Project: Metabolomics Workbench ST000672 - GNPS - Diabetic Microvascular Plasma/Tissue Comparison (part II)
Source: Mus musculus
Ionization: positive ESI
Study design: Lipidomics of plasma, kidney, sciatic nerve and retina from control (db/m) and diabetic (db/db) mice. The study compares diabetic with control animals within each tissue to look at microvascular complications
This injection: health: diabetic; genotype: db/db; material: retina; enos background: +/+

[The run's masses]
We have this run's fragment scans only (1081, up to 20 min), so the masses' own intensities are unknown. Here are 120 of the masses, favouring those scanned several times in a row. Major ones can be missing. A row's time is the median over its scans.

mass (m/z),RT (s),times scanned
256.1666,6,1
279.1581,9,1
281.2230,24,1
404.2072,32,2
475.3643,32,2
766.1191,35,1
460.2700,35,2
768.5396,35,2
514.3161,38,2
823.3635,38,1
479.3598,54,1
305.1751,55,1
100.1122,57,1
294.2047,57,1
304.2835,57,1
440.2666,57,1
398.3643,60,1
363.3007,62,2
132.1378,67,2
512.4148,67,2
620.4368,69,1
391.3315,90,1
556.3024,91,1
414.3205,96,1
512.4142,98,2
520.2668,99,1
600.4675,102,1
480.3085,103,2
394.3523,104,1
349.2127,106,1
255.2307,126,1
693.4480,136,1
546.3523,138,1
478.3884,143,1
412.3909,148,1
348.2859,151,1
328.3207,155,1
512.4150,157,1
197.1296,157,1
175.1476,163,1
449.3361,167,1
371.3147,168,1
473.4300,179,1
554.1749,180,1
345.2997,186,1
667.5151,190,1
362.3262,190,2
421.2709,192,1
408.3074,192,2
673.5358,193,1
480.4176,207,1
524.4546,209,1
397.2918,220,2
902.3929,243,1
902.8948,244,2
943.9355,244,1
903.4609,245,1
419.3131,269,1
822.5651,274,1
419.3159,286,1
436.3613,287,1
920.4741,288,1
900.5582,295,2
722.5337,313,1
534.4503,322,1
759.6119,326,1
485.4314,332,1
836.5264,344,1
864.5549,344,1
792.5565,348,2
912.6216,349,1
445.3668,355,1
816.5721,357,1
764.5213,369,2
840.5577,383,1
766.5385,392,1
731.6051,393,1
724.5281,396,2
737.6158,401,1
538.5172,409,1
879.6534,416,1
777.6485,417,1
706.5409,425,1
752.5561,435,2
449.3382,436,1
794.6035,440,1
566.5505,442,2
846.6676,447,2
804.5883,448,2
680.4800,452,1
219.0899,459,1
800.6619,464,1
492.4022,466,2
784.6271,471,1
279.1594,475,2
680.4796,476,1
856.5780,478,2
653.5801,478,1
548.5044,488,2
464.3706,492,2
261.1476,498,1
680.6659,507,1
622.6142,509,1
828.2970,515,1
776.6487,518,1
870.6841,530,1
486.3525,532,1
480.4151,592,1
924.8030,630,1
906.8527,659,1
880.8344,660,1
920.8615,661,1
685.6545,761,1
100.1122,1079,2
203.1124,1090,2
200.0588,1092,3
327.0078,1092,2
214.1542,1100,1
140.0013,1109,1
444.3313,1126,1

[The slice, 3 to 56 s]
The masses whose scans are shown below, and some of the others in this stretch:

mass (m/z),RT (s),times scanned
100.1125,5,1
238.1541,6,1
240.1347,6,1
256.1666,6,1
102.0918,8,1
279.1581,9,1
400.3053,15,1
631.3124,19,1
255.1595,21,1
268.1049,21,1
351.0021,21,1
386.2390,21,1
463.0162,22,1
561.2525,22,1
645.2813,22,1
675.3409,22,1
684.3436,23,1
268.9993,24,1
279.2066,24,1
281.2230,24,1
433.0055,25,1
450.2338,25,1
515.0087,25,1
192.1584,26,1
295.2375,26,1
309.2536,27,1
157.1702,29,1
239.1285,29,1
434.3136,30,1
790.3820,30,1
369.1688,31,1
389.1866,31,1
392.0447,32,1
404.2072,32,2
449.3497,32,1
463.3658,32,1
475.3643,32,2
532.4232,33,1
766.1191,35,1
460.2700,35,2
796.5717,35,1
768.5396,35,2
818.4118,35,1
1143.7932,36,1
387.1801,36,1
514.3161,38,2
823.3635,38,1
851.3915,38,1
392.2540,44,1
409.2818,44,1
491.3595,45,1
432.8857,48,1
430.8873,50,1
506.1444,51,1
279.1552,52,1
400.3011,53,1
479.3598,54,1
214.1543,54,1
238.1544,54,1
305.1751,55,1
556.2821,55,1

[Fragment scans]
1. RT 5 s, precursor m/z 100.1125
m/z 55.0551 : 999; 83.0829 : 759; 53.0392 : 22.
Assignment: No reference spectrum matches. No formula scored well. Neutral losses: C2H7N to 55.0551. Low-mass fragments fit 55.0551 C4H7+.

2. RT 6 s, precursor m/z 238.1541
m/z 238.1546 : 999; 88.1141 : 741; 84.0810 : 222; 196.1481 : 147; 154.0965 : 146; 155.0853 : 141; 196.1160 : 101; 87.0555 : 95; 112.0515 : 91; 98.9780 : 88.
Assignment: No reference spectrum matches. No formula scored well. Low-mass fragments fit 87.0555 C3H7N2O+, 84.0810 C5H10N+. Possible markers: 84.0810 (lysine or pipecolate immonium).

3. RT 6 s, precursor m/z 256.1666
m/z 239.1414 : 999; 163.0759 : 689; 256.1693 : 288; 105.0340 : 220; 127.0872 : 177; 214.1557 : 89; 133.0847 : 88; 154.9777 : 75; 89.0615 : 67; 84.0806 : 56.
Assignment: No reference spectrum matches. No formula scored well. Neutral losses: NH3 to 239.1414. Low-mass fragments fit 127.0872 C6H11N2O+, 84.0806 C5H10N+.

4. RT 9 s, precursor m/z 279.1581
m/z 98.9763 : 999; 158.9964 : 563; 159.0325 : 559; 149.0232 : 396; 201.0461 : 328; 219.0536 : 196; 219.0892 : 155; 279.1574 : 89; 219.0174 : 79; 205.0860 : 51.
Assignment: Likely calcium adduct ion: CaC10H27N2O4+.

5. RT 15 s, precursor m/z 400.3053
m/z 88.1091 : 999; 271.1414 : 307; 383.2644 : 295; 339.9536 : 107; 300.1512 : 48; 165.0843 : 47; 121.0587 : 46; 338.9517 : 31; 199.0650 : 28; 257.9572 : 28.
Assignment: The ion is C22H42NO5+. This scan alone may not settle the call.

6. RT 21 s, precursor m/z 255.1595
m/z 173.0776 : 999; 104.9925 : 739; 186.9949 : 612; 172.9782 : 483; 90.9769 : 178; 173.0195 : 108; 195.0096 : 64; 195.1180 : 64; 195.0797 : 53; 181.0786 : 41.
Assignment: Best ion formula, uncertain: C14H23O4+. This scan alone may not settle the call.

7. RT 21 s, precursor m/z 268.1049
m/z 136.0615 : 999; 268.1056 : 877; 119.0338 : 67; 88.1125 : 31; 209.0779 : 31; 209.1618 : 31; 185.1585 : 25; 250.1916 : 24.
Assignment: [M+H]+ of C10H13N5O4, probably Adenosine, Nc1ncnc2c1ncn2C1OC(CO)C(O)C1O. Class: Purine nucleosides.
Candidates for C10H13N5O4 [M+H]+, with the chance of each:
- Adenosine, Nc1ncnc2c1ncn2C1OC(CO)C(O)C1O (72%)
- something else (28%)
Annotated peaks:
- 119.0338: C4H7O4+
- 136.0615: C5H6N5+ protonated adenine
- 268.1056: C10H14N5O4+ precursor

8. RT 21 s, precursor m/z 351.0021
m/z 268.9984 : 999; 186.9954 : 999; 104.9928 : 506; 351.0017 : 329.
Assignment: Likely salt cluster ion: C8H12O8Na5+.

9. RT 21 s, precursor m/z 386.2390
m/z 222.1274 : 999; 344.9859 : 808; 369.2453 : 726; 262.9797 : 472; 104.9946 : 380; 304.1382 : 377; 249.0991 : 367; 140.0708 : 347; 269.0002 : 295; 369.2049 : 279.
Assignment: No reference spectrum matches. No formula scored well. Low-mass fragments fit 140.0708 C7H10NO2+.

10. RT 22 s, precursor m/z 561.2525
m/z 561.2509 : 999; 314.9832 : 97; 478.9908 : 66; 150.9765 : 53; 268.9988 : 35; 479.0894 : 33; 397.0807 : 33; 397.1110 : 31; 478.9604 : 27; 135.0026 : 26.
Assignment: Best ion formula, uncertain: C24H42NaO13+. This ion alone may not settle the call.

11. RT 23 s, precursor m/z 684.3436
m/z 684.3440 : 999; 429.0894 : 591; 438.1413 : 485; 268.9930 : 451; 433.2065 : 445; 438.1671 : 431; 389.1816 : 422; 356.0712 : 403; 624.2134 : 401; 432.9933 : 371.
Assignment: The ion is C30H54NO16+. This scan alone may not settle the call.

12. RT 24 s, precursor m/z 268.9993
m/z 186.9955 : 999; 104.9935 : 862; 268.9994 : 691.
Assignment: Likely salt cluster ion: C6H9O6Na4+.

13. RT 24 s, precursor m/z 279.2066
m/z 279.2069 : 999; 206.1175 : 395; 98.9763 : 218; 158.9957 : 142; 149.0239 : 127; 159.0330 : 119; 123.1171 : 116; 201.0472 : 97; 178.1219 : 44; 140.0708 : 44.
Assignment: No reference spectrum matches. No formula scored well. Low-mass fragments fit 140.0708 C7H10NO2+, 123.1171 C9H15+.

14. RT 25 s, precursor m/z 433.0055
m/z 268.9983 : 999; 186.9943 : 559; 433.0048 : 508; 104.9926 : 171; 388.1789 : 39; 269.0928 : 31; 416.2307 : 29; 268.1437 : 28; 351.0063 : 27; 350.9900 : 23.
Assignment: Likely salt cluster ion: C10H15O10Na6+.

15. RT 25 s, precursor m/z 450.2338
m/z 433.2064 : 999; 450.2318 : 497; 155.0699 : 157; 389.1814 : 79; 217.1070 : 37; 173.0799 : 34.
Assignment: [M+NH4]+ of C20H32O10, probably 1,4,7,14,17,20-hexaoxacyclohexacosane-8,13,21,26-tetrone, O=C1CCCCC(=O)OCCOCCOC(=O)CCCCC(=O)OCCOCCO1. Class: Carboxylic acids and derivatives.
Candidates for C20H32O10 [M+NH4]+, with the chance of each:
- 1,4,7,14,17,20-hexaoxacyclohexacosane-8,13,21,26-tetrone, O=C1CCCCC(=O)OCCOCCOC(=O)CCCCC(=O)OCCOCCO1 (74%)
- something else (26%)
Annotated peaks:
- 155.0699: C8H11O3+
- 389.1814: C18H29O9+ (C2H7NO lost)
- 433.2064: C20H33O10+ (NH3 lost)
- 450.2318: C20H36NO10+ precursor

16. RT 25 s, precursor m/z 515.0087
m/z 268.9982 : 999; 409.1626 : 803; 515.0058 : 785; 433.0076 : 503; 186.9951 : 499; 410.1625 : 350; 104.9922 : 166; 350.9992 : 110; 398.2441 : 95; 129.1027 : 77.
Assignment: Likely salt cluster ion: C12H18O12Na7+. This scan alone may not settle the call.

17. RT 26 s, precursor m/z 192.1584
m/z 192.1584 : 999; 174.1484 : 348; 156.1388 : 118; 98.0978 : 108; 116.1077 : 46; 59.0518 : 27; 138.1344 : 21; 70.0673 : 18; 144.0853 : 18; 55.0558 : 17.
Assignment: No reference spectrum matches. No formula scored well. Neutral losses: H2O to 174.1484. Low-mass fragments fit 116.1077 C6H14NO+.

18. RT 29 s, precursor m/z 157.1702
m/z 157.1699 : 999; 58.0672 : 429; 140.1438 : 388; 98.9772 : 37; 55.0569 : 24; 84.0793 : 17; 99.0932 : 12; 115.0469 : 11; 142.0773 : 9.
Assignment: Best ion formula, uncertain: C9H21N2+. The call may need more than this one scan.

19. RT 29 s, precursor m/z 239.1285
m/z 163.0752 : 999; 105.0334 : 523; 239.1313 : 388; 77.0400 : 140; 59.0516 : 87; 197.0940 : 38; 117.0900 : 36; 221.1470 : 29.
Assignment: Likely formula C13H18O4 ([M+H]+, ion C13H19O4+). Class: Benzene and substituted derivatives. This scan alone may not settle the call.
Candidates for C13H18O4 [M+H]+, with the chance of each:
- 1-(2-hydroxypropoxy)propan-2-yl benzoate, CC(O)COCC(C)OC(=O)c1ccccc1 (14%)
- 1-(1-hydroxypropan-2-yloxy)propan-2-yl benzoate, CC(CO)OCC(C)OC(=O)c1ccccc1 (4%)
- something else (82%)
Annotated peaks:
- 105.0334: C7H5O+
- 163.0752: C10H11O2+ (C3H8O2 lost)

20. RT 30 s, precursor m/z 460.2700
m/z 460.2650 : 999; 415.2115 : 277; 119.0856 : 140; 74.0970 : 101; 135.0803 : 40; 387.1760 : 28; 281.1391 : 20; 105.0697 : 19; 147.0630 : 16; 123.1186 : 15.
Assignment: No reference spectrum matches. No formula scored well. Neutral losses: C2H7N to 415.2115. Low-mass fragments fit 119.0856 C9H11+, 105.0697 C8H9+, 74.0970 C4H12N+.

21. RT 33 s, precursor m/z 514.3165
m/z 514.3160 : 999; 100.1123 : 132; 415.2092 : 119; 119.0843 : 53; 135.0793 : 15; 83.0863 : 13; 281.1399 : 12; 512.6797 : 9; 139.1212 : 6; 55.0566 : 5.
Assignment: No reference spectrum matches. No formula scored well. Low-mass fragments fit 100.1123 C6H14N+, 83.0863 C6H11+.

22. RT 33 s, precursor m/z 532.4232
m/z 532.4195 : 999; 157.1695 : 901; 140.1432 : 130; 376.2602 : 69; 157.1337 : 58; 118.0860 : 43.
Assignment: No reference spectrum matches. No formula scored well. Low-mass fragments fit 157.1695 C9H21N2+, 157.1337 C8H17N2O+, 140.1432 C9H18N+.

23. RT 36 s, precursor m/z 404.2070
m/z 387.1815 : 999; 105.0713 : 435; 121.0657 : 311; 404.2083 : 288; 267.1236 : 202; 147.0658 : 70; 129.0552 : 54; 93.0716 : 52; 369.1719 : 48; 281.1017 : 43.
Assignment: Best ion formula, uncertain: C22H30NO6+. This ion alone may not settle the call.
Annotated peaks:
- 121.0657: C8H9O+
- 129.0552: C6H9O3+
- 147.0658: C6H11O4+
- 267.1236: C14H19O5+
- 281.1017: C14H17O6+
- 387.1815: C22H27O6+ (NH3 lost)
- 404.2083: C22H30NO6+ precursor

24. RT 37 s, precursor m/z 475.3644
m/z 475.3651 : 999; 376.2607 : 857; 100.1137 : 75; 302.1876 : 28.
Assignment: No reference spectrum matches. Ranked ion formulas (unconfirmed): C27H47N4O3+ 0.18.

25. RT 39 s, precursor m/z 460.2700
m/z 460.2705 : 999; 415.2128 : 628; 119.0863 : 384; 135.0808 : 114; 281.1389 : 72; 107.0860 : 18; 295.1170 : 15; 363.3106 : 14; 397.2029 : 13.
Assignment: Best ion formula, uncertain: C26H38NO6+.
Annotated peaks:
- 119.0863: C9H11+
- 135.0808: C9H11O+
- 281.1389: C15H21O5+
- 415.2128: C24H31O6+ (C2H7N lost)
- 460.2705: C26H38NO6+ precursor

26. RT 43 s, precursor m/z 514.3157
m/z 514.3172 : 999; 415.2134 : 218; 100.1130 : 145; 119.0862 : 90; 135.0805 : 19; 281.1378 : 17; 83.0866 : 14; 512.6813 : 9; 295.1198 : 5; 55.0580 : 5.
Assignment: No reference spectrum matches. Ranked ion formulas (unconfirmed): C30H44NO6+ 0.64. If C30H44NO6+: fragments: 281.1378 C15H21O5+, 135.0805 C9H11O+, 119.0862 C9H11+, 100.1130 C6H14N+.

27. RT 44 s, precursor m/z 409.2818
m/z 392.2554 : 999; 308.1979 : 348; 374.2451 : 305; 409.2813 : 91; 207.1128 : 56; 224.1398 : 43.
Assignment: Best ion formula, uncertain: C21H37N4O4+.
Candidates for C21H33N3O4 [M+NH4]+, with the chance of each:
- CC(C)(C)C(=O)Nc1cc(NC(=O)C(C)(C)C)c(O)c(NC(=O)C(C)(C)C)c1 (in silico) (17%)
- something else (83%)
Annotated peaks:
- 207.1128: C11H15N2O2+
- 224.1398: C11H18N3O2+
- 374.2451: C21H32N3O3+ (H2O + NH3 lost)
- 392.2554: C21H34N3O4+ (NH3 lost)
- 409.2813: C21H37N4O4+ precursor

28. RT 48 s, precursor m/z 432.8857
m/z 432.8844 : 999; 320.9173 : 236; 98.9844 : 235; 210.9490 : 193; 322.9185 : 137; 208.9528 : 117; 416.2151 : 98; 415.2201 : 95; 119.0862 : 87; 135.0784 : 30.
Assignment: Reads as inorganic or metal-containing ion.

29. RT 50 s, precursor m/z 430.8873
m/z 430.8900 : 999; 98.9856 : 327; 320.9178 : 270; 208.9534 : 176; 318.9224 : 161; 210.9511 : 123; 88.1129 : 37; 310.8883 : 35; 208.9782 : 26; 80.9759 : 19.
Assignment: Reads as inorganic or metal-containing ion.

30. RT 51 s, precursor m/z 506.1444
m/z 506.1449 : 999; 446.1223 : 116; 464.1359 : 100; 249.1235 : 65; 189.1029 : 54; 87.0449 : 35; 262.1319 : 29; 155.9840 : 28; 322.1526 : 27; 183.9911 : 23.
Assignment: [M+H]+ of C22H24ClN5O7; best candidate, uncertain: CC(=O)Nc1cc(N(CCOC(C)=O)CCOC(C)=O)ccc1N=Nc1ccc([N+](=O)[O-])cc1Cl. Class: Benzene and substituted derivatives.
Candidates for C22H24ClN5O7 [M+H]+, with the chance of each:
- CC(=O)Nc1cc(N(CCOC(C)=O)CCOC(C)=O)ccc1N=Nc1ccc([N+](=O)[O-])cc1Cl (63%)
- something else (37%)
Annotated peaks:
- 87.0449: C4H7O2+
- 155.9840: C6H3ClNO2+
- 183.9911: C6H3ClN3O2+
- 189.1029: C11H13N2O+
- 249.1235: C13H17N2O3+
- 446.1223: C20H21ClN5O5+ (C2H4O2 lost)
- 506.1449: C22H25ClN5O7+ precursor

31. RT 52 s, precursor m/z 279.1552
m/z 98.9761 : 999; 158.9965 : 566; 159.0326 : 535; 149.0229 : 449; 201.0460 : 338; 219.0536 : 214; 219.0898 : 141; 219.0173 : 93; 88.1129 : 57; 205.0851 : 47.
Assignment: Likely calcium adduct ion: CaC10H27N2O4+.

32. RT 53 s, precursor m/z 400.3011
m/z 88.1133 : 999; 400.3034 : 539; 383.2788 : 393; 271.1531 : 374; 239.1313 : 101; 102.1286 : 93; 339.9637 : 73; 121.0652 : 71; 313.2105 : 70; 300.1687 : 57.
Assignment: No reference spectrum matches. No formula scored well. Low-mass fragments fit 121.0652 C8H9O+, 102.1286 C6H16N+.

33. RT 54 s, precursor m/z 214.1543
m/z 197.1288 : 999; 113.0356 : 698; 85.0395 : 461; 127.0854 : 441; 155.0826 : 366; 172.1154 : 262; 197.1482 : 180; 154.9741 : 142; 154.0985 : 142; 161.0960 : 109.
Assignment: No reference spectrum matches. No formula scored well. Neutral losses: NH3 to 197.1288. Low-mass fragments fit 85.0395 C3H5N2O+.

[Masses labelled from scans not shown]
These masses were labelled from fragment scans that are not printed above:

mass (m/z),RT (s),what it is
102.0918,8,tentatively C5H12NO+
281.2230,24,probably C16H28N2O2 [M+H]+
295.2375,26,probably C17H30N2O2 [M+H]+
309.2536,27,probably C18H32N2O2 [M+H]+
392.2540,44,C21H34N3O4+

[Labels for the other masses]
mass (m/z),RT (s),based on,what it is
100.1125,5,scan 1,unknown
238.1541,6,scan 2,unknown
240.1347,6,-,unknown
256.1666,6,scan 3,unknown
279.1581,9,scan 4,probably a calcium adduct ion
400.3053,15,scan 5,probably C22H42NO5+
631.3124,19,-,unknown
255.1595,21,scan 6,tentatively C14H23O4+
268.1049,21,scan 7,"likely Adenosine, C10H13N5O4 [M+H]+"
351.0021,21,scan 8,probably a salt cluster ion
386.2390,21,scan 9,unknown
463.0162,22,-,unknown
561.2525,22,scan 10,tentatively C24H42NaO13+
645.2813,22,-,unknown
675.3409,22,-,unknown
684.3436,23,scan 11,probably C30H54NO16+
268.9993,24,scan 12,probably a salt cluster ion
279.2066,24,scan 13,unknown
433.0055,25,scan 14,probably a salt cluster ion
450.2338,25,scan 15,"likely 1,4,7,14,17,20-hexaoxacyclohexacosane-8,13,21,26-tetrone, C20H32O10 [M+NH4]+, usually a lab contaminant"
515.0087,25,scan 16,probably a salt cluster ion
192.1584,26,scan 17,unknown
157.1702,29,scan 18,tentatively C9H21N2+
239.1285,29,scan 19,probably C13H18O4 [M+H]+
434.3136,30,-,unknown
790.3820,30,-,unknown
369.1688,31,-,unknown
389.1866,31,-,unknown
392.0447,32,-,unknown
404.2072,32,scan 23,tentatively C22H30NO6+
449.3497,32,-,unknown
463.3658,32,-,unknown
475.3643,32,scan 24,unknown
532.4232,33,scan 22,unknown
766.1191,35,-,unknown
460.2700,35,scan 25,tentatively C26H38NO6+
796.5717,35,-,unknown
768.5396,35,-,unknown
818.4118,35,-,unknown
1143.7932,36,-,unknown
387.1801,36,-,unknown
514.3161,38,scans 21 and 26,unknown
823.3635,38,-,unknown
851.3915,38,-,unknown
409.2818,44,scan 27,tentatively C21H37N4O4+
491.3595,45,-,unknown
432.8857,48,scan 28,probably an inorganic or metal-containing ion
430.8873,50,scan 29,probably an inorganic or metal-containing ion
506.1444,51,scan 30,"tentatively CC(=O)Nc1cc(N(CCOC(C)=O)CCOC(C)=O)ccc1N=Nc1ccc([N+](=O)[O-])cc1Cl, C22H24ClN5O7 [M+H]+, usually a lab contaminant"
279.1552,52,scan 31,probably a calcium adduct ion
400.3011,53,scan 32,unknown
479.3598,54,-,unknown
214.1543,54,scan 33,unknown
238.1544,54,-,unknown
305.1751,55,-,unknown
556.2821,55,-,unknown